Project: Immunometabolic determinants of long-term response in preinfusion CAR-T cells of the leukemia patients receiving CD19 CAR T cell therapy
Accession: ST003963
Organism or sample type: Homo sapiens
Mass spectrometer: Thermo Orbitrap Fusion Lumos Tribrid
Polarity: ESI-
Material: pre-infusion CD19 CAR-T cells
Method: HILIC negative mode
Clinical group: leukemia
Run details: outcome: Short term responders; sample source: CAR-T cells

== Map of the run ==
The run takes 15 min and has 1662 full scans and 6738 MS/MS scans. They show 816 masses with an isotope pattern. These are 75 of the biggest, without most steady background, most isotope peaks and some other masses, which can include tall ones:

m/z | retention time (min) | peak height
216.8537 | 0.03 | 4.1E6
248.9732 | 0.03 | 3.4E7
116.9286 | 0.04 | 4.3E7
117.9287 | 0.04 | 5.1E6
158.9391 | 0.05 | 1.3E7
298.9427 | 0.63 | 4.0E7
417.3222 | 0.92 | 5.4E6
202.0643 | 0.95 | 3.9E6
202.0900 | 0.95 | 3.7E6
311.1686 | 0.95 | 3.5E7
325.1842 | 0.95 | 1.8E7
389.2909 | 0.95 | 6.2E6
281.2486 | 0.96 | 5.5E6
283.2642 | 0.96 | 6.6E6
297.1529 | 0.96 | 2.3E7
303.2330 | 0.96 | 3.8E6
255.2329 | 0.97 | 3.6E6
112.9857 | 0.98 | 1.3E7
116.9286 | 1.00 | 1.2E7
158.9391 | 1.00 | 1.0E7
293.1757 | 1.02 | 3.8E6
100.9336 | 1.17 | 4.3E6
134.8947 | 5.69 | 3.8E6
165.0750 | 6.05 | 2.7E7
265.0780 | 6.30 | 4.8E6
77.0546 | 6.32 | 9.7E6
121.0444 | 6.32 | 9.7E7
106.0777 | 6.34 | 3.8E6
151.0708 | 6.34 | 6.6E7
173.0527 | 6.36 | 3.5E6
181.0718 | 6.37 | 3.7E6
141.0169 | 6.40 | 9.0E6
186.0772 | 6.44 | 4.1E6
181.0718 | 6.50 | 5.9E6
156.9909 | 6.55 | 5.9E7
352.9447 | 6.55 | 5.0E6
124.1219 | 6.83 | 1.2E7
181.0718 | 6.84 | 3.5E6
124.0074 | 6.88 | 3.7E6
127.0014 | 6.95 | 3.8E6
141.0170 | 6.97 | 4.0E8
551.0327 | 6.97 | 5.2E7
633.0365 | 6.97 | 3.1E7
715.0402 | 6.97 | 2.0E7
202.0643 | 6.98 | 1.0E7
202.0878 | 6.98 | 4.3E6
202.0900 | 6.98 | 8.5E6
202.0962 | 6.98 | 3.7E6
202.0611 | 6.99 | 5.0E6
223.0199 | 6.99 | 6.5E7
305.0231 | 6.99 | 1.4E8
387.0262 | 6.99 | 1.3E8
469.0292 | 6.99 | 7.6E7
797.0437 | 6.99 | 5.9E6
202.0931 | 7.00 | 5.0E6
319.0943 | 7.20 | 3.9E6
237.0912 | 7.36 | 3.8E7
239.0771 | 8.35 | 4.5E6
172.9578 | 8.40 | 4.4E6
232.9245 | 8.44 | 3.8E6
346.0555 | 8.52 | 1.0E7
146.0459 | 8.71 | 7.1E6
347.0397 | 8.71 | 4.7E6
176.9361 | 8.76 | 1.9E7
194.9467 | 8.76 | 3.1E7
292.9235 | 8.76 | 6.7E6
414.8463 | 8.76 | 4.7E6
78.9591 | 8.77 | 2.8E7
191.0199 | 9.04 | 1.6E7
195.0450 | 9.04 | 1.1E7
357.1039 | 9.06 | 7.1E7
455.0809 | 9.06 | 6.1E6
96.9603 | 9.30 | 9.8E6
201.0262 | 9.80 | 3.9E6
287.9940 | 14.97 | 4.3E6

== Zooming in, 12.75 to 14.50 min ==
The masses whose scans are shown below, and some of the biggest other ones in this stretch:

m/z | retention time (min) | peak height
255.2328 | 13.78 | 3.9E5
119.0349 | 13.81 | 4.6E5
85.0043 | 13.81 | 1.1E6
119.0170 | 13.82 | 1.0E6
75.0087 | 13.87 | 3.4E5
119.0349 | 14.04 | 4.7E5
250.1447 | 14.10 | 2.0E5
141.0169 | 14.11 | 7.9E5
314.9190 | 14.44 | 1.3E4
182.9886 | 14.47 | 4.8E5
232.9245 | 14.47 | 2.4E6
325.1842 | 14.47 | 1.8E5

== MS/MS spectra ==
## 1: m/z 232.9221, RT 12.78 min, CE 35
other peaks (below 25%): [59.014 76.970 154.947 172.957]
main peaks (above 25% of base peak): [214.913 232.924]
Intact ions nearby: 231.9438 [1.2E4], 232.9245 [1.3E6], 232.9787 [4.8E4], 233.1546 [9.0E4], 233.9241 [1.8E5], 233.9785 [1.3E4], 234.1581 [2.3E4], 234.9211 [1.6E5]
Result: Likely inorganic or metal-containing ion. (p = 0.80)

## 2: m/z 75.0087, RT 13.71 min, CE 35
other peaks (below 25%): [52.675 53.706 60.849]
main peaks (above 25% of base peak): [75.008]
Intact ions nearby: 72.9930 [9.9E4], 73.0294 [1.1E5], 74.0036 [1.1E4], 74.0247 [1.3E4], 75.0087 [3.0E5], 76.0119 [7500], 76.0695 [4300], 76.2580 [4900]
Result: The ion is C2H3O3-. This scan alone may not settle the call.

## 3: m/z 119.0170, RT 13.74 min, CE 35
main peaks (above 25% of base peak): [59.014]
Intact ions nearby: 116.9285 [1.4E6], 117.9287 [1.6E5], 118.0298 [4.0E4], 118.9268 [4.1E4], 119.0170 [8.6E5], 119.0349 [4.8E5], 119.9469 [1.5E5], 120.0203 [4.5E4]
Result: Likely formula C4H8O2S ([M-H]-, ion C4H7O2S-). (p = 0.89).
Chance of each structure for C4H8O2S [M-H]-: 3-(Methylthio)propionic acid, CSCCC(=O)O: 0.16 | 2-sulfanylethyl acetate, CC(=O)OCCS: 0.03 | something else: 0.81
Annotated peaks: 59.014 C2H3O2- (C2H4S lost)

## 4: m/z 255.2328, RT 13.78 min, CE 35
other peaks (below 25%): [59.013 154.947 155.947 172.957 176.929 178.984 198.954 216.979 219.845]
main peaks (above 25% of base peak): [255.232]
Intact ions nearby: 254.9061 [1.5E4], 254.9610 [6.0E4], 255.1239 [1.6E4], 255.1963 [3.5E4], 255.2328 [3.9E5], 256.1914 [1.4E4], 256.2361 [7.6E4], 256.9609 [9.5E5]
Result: The ion is C16H31O2-.

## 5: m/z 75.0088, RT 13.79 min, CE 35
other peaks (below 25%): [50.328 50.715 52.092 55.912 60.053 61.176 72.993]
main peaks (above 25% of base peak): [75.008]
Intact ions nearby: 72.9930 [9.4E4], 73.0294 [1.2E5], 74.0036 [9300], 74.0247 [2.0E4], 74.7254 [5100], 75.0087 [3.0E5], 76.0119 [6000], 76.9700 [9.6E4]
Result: Likely formula C2H4O3 ([M-H]-, ion C2H3O3-).

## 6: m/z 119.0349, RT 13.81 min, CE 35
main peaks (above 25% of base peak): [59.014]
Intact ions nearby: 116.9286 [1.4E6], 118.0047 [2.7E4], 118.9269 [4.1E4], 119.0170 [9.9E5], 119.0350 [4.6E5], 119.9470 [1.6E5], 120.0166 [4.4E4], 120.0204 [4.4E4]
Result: The ion is C4H7O4-. (p = 1.00) The spectrum may be mixed.
Annotated peaks: 59.014 C2H3O2- (C2H4O2 lost)

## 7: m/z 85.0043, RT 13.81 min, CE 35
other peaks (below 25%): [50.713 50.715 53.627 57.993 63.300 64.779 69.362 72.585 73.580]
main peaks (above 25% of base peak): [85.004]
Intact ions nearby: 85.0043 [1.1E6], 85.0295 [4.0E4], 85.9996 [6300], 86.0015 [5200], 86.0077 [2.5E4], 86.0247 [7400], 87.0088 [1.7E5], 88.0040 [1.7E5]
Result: The ion is C2HN2O2-. This scan alone may not settle the call.

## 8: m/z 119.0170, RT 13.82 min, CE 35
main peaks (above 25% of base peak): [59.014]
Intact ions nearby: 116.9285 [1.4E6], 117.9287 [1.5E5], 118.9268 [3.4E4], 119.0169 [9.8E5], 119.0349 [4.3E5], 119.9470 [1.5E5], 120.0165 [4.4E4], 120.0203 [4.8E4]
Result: Likely formula C4H8O2S ([M-H]-, ion C4H7O2S-). (p = 0.89).
Chance of each structure for C4H8O2S [M-H]-: 3-(Methylthio)propionic acid, CSCCC(=O)O: 0.16 | 2-sulfanylethyl acetate, CC(=O)OCCS: 0.03 | something else: 0.81
Annotated peaks: 59.014 C2H3O2- (C2H4S lost)

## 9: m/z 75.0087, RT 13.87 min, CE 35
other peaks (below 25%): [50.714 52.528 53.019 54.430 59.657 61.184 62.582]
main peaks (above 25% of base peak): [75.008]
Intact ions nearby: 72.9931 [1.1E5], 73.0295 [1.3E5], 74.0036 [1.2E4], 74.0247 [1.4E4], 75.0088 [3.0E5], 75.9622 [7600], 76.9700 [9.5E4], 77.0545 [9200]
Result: The ion is C2H3O3-. This scan alone may not settle the call.

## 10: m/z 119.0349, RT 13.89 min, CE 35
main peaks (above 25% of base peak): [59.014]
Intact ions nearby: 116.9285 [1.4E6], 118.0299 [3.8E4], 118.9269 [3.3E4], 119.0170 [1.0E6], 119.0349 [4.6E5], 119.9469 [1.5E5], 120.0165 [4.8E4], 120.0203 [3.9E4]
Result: The ion is C4H7O4-. (p = 1.00) The spectrum may be mixed.
Annotated peaks: 59.014 C2H3O2- (C2H4O2 lost)

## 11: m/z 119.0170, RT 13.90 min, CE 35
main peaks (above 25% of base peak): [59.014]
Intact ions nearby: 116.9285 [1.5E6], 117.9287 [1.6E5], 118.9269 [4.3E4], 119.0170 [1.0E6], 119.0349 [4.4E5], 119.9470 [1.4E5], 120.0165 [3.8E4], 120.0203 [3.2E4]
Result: Likely formula C4H8O2S ([M-H]-, ion C4H7O2S-). (p = 0.89).
Chance of each structure for C4H8O2S [M-H]-: 3-(Methylthio)propionic acid, CSCCC(=O)O: 0.16 | 2-sulfanylethyl acetate, CC(=O)OCCS: 0.03 | something else: 0.81
Annotated peaks: 59.014 C2H3O2- (C2H4S lost)

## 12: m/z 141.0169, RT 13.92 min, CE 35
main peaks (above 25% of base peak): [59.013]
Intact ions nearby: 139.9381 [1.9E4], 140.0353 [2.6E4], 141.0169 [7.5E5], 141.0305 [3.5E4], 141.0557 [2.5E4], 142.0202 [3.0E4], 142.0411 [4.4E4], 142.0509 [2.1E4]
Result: Likely formula C4H8O4 ([M+Na-2H]-, ion C4H6NaO4-). Another ion of the same compound would help confirm this. (p = 0.83).
Annotated peaks: 59.013 C2H3O2- (C2H3NaO2 lost)

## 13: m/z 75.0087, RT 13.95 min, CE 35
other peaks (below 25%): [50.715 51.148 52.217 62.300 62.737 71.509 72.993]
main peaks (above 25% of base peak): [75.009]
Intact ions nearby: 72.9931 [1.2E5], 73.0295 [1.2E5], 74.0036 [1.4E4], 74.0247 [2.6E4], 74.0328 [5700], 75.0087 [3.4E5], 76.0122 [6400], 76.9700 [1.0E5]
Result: The ion is C2H3O3-. This scan alone may not settle the call.

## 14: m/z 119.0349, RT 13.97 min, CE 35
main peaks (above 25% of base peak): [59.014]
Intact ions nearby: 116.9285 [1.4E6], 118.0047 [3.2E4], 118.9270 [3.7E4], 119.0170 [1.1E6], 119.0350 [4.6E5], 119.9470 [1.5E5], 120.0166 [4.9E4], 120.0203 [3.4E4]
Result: The ion is C4H7O4-. (p = 1.00) The spectrum may be mixed.
Annotated peaks: 59.014 C2H3O2- (C2H4O2 lost)

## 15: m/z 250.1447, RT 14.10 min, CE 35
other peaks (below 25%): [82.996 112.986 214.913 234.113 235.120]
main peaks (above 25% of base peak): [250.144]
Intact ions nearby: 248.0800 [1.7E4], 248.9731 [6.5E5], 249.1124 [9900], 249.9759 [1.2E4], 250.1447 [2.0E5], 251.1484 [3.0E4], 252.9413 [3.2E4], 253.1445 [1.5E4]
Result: Likely formula C14H21NO3 ([M-H]-, ion C14H20NO3-).

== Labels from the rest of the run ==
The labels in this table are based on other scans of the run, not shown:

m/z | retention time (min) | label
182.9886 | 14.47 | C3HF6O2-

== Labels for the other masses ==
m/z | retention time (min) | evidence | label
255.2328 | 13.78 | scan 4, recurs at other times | probably C16H31O2- (perhaps background, or a peak's tail)
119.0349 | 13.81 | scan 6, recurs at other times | C4H7O4- (the spectrum may be mixed) (perhaps background, or a peak's tail)
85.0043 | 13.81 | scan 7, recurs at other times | probably C2HN2O2- (perhaps background, or a peak's tail)
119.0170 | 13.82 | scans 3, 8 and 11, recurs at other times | probably C4H8O2S [M-H]- (perhaps background, or a peak's tail)
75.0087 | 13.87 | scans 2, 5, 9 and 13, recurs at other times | probably C2H4O3 [M-H]- (perhaps background, or a peak's tail)
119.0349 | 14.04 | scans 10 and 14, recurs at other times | C4H7O4- (the spectrum may be mixed) (perhaps background, or a peak's tail)
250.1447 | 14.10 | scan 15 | probably C14H21NO3 [M-H]-
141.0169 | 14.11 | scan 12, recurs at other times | probably C4H8O4 [M+Na-2H]- (perhaps background, or a peak's tail)
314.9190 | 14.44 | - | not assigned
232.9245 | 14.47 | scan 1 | probably an inorganic or metal-containing ion
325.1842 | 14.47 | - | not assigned